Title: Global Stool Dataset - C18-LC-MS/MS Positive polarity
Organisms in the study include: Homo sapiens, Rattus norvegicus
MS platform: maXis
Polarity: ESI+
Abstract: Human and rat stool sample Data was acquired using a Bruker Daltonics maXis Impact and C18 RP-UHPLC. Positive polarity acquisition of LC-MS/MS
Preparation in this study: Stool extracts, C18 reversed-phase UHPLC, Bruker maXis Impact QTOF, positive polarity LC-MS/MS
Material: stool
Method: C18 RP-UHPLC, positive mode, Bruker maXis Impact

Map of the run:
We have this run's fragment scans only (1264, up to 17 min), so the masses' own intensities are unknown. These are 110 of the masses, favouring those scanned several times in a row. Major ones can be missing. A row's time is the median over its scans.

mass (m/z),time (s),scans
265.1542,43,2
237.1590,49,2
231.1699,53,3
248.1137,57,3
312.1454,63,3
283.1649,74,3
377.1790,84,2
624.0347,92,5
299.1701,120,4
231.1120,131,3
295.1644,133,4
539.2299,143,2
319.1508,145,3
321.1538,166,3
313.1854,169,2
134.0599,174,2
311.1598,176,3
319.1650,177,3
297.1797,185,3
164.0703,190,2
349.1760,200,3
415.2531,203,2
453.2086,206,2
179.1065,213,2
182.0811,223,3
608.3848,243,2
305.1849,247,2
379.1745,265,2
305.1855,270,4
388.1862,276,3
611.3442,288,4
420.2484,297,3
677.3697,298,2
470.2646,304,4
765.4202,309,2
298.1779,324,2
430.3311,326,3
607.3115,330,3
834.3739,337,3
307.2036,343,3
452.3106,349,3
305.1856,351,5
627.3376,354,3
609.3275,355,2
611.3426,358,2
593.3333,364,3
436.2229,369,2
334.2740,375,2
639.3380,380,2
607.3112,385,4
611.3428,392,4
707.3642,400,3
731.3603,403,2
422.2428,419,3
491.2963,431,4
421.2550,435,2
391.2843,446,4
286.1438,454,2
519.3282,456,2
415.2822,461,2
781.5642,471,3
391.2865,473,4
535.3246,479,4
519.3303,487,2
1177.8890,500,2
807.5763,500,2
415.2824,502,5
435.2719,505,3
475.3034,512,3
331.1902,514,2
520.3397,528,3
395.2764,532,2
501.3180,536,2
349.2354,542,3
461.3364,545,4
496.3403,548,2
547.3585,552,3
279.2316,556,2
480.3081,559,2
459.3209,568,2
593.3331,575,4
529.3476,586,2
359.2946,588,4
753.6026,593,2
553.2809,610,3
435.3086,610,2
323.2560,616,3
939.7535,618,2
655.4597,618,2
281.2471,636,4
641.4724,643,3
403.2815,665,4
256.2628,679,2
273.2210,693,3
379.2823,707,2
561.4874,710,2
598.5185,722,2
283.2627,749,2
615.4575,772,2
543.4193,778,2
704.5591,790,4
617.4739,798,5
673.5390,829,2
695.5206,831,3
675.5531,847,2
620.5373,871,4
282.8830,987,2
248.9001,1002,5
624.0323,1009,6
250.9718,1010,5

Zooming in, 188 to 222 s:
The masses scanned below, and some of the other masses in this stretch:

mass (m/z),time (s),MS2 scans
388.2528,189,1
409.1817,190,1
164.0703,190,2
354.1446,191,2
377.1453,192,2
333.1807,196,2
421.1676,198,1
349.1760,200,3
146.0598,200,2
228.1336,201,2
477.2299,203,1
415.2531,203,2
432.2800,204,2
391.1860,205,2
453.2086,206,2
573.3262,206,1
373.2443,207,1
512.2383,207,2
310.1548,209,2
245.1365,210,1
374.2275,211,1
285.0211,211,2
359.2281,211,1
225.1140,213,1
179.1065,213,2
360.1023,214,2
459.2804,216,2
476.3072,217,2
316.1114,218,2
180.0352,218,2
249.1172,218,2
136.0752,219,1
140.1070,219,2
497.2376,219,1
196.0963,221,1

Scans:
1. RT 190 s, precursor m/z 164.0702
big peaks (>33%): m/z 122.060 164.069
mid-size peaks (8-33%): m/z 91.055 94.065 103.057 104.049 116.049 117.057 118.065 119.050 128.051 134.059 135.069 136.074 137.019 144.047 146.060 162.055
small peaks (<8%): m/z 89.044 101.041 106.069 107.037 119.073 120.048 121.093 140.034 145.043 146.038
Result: The ion is C9H10NO2+. Confidence 1.00.
Fragment ions:
164.069 C9H10NO2+ precursor
146.060 C9H8NO+ loss of H2O
136.074 C8H10NO+ loss of CO
134.059 C8H8NO+ loss of CH2O
122.060 C7H8NO+ loss of C2H2O
119.050 C8H7O+ loss of CH3NO
118.065 C8H8N+ loss of CH2O2
116.049 C8H6N+ loss of CH4O2
104.049 C7H6N+ loss of C2H4O2
94.065 C6H8N+ loss of C3H2O2
91.055 C7H7+ loss of C2H3NO2

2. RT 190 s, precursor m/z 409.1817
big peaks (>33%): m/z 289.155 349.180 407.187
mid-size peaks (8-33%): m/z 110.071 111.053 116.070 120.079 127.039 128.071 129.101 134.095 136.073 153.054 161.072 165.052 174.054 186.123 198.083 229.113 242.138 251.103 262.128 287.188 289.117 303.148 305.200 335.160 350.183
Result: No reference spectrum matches. No confident formula. By mass alone: 128.071 C6H10NO2+, 116.070 C5H10NO2+.

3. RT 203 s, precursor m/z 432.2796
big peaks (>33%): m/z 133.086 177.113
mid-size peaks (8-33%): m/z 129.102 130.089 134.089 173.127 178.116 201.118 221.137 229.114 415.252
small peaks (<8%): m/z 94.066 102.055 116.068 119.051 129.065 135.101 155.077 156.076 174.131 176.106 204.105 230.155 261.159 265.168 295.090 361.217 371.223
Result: Likely Nonaethylene glycol, OCCOCCOCCOCCOCCOCCOCCOCCOCCO (C18H38O10, [M+NH4]+). A better scan would help confirm this. Confidence 0.85.
Possible structures for C18H38O10 [M+NH4]+ (probability):
Nonaethylene glycol, OCCOCCOCCOCCOCCOCCOCCOCCOCCO 85%
something else 15%
Fragment ions:
415.252 C18H39O10+ loss of NH3
230.155 C15H20NO+
221.137 C10H21O5+ (*CCOCCOCCOCCOCCO)
177.113 C8H17O4+ (*CCOCCOCCOCCO)
176.106 C11H14NO+
135.101 C6H15O3+ (*CCOCCOCCO)
133.086 C6H13O3+ (*CCOCCOCCO)

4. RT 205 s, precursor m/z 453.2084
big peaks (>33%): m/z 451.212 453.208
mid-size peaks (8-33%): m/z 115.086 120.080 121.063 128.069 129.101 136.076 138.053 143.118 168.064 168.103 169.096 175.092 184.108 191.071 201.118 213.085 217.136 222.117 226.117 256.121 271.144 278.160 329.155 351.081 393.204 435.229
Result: Appears at about the same time as scan 3, and the two masses fit one molecule, C18H38O10, as [M+NH4]+ there and [M+K]+ here. Without that clue: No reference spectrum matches. No confident formula. Mass differences fit C12H20O10 to 129.101. By mass alone: 136.076 C8H10NO+, 115.086 C5H11N2O+.

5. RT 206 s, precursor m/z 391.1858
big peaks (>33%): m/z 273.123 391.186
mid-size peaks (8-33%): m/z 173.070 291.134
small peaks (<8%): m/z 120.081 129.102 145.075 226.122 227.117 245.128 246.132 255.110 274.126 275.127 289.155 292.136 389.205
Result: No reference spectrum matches. Ranked ion formulas (unconfirmed): C20H27N2O6+ 0.34. Mass differences fit C6H10O4 to 245.128.

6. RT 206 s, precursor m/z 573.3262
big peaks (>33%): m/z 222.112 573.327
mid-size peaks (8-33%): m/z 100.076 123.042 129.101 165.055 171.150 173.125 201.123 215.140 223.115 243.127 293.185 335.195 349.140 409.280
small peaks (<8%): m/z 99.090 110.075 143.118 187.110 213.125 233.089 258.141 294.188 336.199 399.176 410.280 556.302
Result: Likely formula C30H44N4O7 ([M+H]+, ion C30H45N4O7+). Confidence 0.89.
Possible structures for C30H44N4O7 [M+H]+ (probability):
CC(=O)NCCCN(CCCCNCCCNC(=O)CCc1ccc(O)c(O)c1)C(=O)CCc1ccc(O)c(O)c1 (in silico) 12%
CC(=O)NCCCNCCCCN(CCCNC(=O)CCc1ccc(O)c(O)c1)C(=O)CCc1ccc(O)c(O)c1 (in silico) 7%
CC(=O)NCCCN(CCCCN(CCCN)C(=O)CCc1ccc(O)c(O)c1)C(=O)CCc1ccc(O)c(O)c1 (in silico) 4%
something else 77%
Fragment ions:
573.327 C30H45N4O7+ precursor
556.302 C30H42N3O7+ loss of NH3
410.280 C25H36N3O2+
409.280 C21H37N4O4+
399.176 C23H27O6+
349.140 C17H21N2O6+
336.199 C15H30NO7+
335.195 C18H27N2O4+
293.185 C16H25N2O3+
243.127 C6H19N4O6+
233.089 C7H13N4O5+
222.112 C12H16NO3+
215.140 C10H19N2O3+
213.125 C10H17N2O3+
201.123 C9H17N2O3+
187.110 C13H15O+
171.150 C9H19N2O+
165.055 C9H9O3+
143.118 C7H15N2O+
129.101 C6H13N2O+
100.076 C5H10NO+
99.090 C5H11N2+

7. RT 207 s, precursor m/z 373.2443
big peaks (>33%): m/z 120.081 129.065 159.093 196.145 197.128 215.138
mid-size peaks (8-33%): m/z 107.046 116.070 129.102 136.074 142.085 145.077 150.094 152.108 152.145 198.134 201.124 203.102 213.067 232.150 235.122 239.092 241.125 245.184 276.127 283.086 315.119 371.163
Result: Likely formula C17H32N4O5 ([M+H]+, ion C17H33N4O5+). A better scan would help confirm this. Confidence 0.81.
Fragment ions:
245.184 C12H25N2O3+
215.138 C10H19N2O3+
203.102 C8H15N2O4+
201.124 C9H17N2O3+
197.128 C10H17N2O2+
152.145 C10H18N+
145.077 C9H9N2+
142.085 C7H12NO2+
129.102 C6H13N2O+
129.065 C5H9N2O2+
120.081 C8H10N+
116.070 C5H10NO2+

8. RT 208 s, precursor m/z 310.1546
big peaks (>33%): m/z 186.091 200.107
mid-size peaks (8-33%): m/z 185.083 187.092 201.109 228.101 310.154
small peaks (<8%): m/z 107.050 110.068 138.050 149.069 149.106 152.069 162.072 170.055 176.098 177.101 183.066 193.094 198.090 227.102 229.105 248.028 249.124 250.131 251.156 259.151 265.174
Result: Likely formula C18H19N3O2 ([M+H]+, ion C18H20N3O2+). Confidence 0.88.
Possible structures for C18H19N3O2 [M+H]+ (probability):
Cc1nccn1CC1CCc2c(c3cccc(O)c3n2C)C1=O 27%
Cc1nccn1CC1CCc2c(c3ccc(O)cc3n2C)C1=O 13%
Cc1nccn1CC1CCc2c(c3cc(O)ccc3n2C)C1=O 10%
something else 50%
Fragment ions:
310.154 C18H20N3O2+ precursor
228.101 C14H14NO2+ loss of C4H6N2
200.107 C13H14NO+
186.091 C12H12NO+
152.069 C8H10NO2+

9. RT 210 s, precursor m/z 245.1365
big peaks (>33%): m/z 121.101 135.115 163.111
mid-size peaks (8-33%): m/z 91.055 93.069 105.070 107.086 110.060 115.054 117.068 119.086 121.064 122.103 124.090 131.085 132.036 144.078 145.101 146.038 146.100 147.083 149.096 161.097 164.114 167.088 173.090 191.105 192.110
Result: Likely formula C12H20O5 ([M+H]+, ion C12H21O5+). Confidence 0.84.
Fragment ions:
191.105 C12H15O2+ loss of 3 H2O
163.111 C11H15O+
149.096 C10H13O+
145.101 C11H13+
135.115 C10H15+
131.085 C10H11+
121.101 C9H13+
121.064 C8H9O+
119.086 C9H11+
117.068 C9H9+
115.054 C9H7+
107.086 C8H11+
105.070 C8H9+
93.069 C7H9+
91.055 C7H7+

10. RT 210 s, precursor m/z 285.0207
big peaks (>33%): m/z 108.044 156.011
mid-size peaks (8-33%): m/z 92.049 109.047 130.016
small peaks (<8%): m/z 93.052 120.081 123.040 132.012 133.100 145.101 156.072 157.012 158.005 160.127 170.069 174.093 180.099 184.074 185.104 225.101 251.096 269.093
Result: Likely Sulfachloropyridazine, Nc1ccc(S(=O)(=O)Nc2ccc(Cl)nn2)cc1 (C10H9ClN4O2S, [M+H]+). Confidence 0.87.
Possible structures for C10H9ClN4O2S [M+H]+ (probability):
Sulfachloropyridazine, Nc1ccc(S(=O)(=O)Nc2ccc(Cl)nn2)cc1 87%
Sulfaclozine, Nc1ccc(S(=O)(=O)Nc2cncc(Cl)n2)cc1 4%
something else 9%
Fragment ions:
156.011 C6H6NO2S+ (*S(=O)(=O)c1ccc(N)cc1)
132.012 C4H6NO2S+
130.016 C4H5ClN3+ (*Nc1ccc(Cl)nn1)
108.044 C6H6NO+
92.049 C6H6N+ (*c1ccc(N)cc1)

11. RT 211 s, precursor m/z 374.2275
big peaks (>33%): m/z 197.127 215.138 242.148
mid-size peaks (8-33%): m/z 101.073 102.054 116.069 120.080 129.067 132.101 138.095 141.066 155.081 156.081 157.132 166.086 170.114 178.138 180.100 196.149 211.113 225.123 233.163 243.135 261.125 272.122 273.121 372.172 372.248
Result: Ion formula probably C17H32N3O6+. A better scan would help confirm this. Confidence 0.77.
Possible structures for C17H31N3O6 [M+H]+ (probability):
Glu-Leu-Leu, CC(C)CC(NC(=O)C(CC(C)C)NC(=O)C(N)CCC(=O)O)C(=O)O 7%
Glu-Leu-Ile, CCC(C)C(NC(=O)C(CC(C)C)NC(=O)C(N)CCC(=O)O)C(=O)O 5%
CC(C)CC(NC(=O)C(CC(C)C)NC(=O)CCC(N)C(=O)O)C(=O)O 5%
Glu-Ile-Leu, CCC(C)C(NC(=O)C(N)CCC(=O)O)C(=O)NC(CC(C)C)C(=O)O 4%
something else 79%
Fragment ions:
272.122 C11H18N3O5+
261.125 C14H17N2O3+
243.135 C11H19N2O4+
242.148 C11H20N3O3+
233.163 C14H21N2O+
225.123 C11H17N2O3+
215.138 C10H19N2O3+
211.113 C15H15O+
197.127 C10H17N2O2+
166.086 C9H12NO2+
157.132 C8H17N2O+
156.081 C11H10N+
155.081 C7H11N2O2+
141.066 C6H9N2O2+
132.101 C6H14NO2+
120.080 C8H10N+
116.069 C5H10NO2+
102.054 C4H8NO2+

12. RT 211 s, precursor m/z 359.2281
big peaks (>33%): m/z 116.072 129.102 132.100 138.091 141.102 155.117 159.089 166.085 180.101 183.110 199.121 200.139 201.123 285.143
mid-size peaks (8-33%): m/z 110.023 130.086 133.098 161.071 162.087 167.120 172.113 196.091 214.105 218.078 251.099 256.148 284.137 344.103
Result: Tentatively Asn-Ile-Leu, CCC(C)C(NC(=O)C(N)CC(N)=O)C(=O)NC(CC(C)C)C(=O)O or a related isomer (C16H30N4O5, [M+H]+). A better scan would help confirm this. Confidence 0.51.
Fragment ions:
285.143 C13H21N2O5+ loss of C3H10N2
218.078 C7H12N3O5+
201.123 C9H17N2O3+
200.139 C9H18N3O2+
199.121 C13H15N2+
196.091 C5H14N3O5+
172.113 C12H14N+
166.085 C9H12NO2+
162.087 C5H12N3O3+
161.071 C9H9N2O+
155.117 C8H15N2O+
141.102 C7H13N2O+
138.091 C8H12NO+
133.098 C5H13N2O2+
130.086 C6H12NO2+
129.102 C6H13N2O+
116.072 C5H10NO2+
110.023 C5H4NO2+

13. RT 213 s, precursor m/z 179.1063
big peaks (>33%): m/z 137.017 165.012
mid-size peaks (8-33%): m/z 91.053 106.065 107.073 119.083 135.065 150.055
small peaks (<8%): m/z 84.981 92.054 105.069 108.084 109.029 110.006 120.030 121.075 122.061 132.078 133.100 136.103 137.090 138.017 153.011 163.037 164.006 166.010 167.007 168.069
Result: Ion formula probably C11H15O2+. A better scan would help confirm this. Much of the strong signal is not assigned to this ion.

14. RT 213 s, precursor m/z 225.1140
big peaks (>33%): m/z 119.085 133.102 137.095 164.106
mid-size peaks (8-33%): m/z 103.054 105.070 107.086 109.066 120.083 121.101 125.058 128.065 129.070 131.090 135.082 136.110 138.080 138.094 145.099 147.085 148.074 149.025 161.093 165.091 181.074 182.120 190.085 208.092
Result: The ion is C12H17O4+. A better scan would help confirm this.

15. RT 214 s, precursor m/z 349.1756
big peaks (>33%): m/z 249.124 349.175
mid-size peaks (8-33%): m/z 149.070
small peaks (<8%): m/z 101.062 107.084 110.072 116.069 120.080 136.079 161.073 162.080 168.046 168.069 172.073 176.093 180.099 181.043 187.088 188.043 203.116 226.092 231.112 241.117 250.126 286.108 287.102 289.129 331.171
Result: Likely formula C18H24N2O5 ([M+H]+, ion C18H25N2O5+). A better scan would help confirm this. Confidence 0.70.
Fragment ions:
349.175 C18H25N2O5+ precursor
287.102 C15H15N2O4+
286.108 C16H16NO4+
249.124 C13H17N2O3+
187.088 C11H11N2O+
149.070 C8H9N2O+
120.080 C8H10N+

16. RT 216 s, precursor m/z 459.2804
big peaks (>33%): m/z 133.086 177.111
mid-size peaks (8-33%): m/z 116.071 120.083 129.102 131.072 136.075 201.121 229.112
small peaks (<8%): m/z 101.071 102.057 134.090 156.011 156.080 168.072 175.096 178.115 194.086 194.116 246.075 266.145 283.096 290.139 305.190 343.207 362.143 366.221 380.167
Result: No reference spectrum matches. No confident formula. By mass alone: 116.071 C5H10NO2+, 101.071 C4H9N2O+.

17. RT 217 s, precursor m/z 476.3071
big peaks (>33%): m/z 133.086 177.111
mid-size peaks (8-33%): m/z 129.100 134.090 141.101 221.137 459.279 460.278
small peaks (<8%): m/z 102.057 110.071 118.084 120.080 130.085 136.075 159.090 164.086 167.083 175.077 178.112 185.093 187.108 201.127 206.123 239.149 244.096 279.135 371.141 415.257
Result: Likely decaethylene glycol, OCCOCCOCCOCCOCCOCCOCCOCCOCCOCCO (C20H42O11, [M+NH4]+). Confidence 0.82.
Possible structures for C20H42O11 [M+NH4]+ (probability):
decaethylene glycol, OCCOCCOCCOCCOCCOCCOCCOCCOCCOCCO 82%
something else 18%
Fragment ions:
460.278 C19H42NO11+ loss of CH4
459.279 C20H43O11+ loss of NH3
415.257 C18H39O10+ (*OCCOCCOCCOCCOCCOCCOCCOCCOCCO)
239.149 C10H23O6+ (*OCCOCCOCCOCCOCCO)
221.137 C10H21O5+ (*CCOCCOCCOCCOCCO)
201.127 C14H17O+
177.111 C8H17O4+ (*CCOCCOCCOCCO)
175.077 C11H11O2+
133.086 C6H13O3+ (*CCOCCOCCO)

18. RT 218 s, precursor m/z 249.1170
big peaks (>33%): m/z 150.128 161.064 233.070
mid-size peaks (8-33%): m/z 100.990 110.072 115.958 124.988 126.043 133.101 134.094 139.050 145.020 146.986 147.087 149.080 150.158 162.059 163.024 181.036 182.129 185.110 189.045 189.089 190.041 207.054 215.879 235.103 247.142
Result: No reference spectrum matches. No confident formula. By mass alone: 133.101 C10H13+.

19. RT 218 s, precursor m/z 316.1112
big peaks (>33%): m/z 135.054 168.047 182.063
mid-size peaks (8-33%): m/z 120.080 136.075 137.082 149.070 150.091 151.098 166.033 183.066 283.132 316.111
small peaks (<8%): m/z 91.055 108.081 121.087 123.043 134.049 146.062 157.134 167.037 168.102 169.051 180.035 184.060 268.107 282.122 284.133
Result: Likely formula C16H17N3O2S ([M+H]+, ion C16H18N3O2S+). Confidence 0.98.
Possible structures for C16H17N3O2S [M+H]+ (probability):
5-O-Desmethyl Omeprazole Sulfide, COc1c(C)cnc(CSc2nc3ccc(O)cc3[nH]2)c1C 48%
Omeprazole 4-desmethylthioether, COc1ccc2nc(SCc3[nH]cc(C)c(=O)c3C)[nH]c2c1 8%
something else 44%
Fragment ions:
316.111 C16H18N3O2S+ precursor
268.107 C15H14N3O2+ loss of CH4S
182.063 C9H12NOS+
168.102 C9H14NO2+
168.047 C8H10NOS+
166.033 C8H8NOS+
150.091 C9H12NO+
149.070 C8H9N2O+
136.075 C8H10NO+
135.054 C7H7N2O+
120.080 C8H10N+
108.081 C7H10N+

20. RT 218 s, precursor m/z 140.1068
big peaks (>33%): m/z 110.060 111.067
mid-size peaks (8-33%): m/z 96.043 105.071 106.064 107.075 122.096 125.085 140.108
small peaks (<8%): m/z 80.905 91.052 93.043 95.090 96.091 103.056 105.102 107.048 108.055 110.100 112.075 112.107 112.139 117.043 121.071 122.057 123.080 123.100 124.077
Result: Likely formula C8H13NO ([M+H]+, ion C8H14NO+). Confidence 0.96.
Fragment ions:
140.108 C8H14NO+ precursor
124.077 C7H10NO+ loss of CH4
122.096 C8H12N+ loss of H2O
112.075 C6H10NO+ loss of C2H4
110.060 C6H8NO+ loss of C2H6
106.064 C7H8N+
96.043 C5H6NO+ loss of C3H8

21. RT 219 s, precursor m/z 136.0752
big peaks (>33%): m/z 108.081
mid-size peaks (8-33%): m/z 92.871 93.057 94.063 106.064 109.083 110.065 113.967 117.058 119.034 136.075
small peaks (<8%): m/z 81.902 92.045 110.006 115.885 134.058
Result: The ion is C8H10NO+. Confidence 0.97.
Fragment ions:
136.075 C8H10NO+ precursor
108.081 C7H10N+ loss of CO
106.064 C7H8N+ loss of CH2O

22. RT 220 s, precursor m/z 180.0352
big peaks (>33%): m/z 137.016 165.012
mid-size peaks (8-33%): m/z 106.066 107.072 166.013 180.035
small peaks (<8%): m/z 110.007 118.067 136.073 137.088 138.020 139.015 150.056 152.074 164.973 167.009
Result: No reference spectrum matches. No confident formula. By mass alone: 106.066 C7H8N+.

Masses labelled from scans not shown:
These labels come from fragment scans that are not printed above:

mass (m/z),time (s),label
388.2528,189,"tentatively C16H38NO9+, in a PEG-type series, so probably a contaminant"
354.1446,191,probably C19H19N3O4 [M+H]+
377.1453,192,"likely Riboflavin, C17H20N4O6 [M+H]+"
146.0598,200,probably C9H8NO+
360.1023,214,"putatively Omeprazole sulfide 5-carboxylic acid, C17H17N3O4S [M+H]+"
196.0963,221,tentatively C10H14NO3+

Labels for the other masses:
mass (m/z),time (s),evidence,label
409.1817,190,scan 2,unlabelled
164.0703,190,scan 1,C9H10NO2+
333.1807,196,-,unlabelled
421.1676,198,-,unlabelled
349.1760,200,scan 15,probably C18H24N2O5 [M+H]+
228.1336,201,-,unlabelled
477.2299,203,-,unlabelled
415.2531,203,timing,"probably [M+H]+ of the molecule that gives 432.2800 (likely Nonaethylene glycol), usually a lab contaminant"
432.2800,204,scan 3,"likely Nonaethylene glycol, C18H38O10 [M+NH4]+, usually a lab contaminant"
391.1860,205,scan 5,unlabelled
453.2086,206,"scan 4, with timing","probably [M+K]+ of the molecule that gives 432.2800 (likely Nonaethylene glycol), usually a lab contaminant"
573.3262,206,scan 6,probably C30H44N4O7 [M+H]+
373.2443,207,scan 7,probably C17H32N4O5 [M+H]+
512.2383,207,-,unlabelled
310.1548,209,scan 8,probably C18H19N3O2 [M+H]+
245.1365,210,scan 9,probably C12H20O5 [M+H]+
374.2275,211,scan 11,tentatively C17H32N3O6+
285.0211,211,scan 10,"likely Sulfachloropyridazine, C10H9ClN4O2S [M+H]+, often an added standard"
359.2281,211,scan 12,"tentatively Asn-Ile-Leu or an isomer, C16H30N4O5 [M+H]+"
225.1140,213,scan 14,probably C12H17O4+
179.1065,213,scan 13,tentatively C11H15O2+ (the spectrum may be mixed)
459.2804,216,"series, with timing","probably [M+H]+ of the molecule that gives 476.3072 (likely decaethylene glycol), usually a lab contaminant"
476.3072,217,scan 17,"likely decaethylene glycol, C20H42O11 [M+NH4]+, usually a lab contaminant"
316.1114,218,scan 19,probably C16H17N3O2S [M+H]+
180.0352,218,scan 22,unlabelled
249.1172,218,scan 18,unlabelled
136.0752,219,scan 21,C8H10NO+
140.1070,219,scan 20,probably C8H13NO [M+H]+
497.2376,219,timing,"probably [M+K]+ of the molecule that gives 476.3072 (likely decaethylene glycol), usually a lab contaminant"

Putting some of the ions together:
- At 204 s, 3 masses probably come from one molecule, likely Nonaethylene glycol (C18H38O10), usually a lab contaminant: 432.2800 [M+NH4]+, 415.2531 [M+H]+ and 453.2086 [M+K]+.
- At 217 s, 3 masses probably come from one molecule, likely decaethylene glycol (C20H42O11), usually a lab contaminant: 476.3072 [M+NH4]+, 459.2804 [M+H]+ and 497.2376 [M+K]+.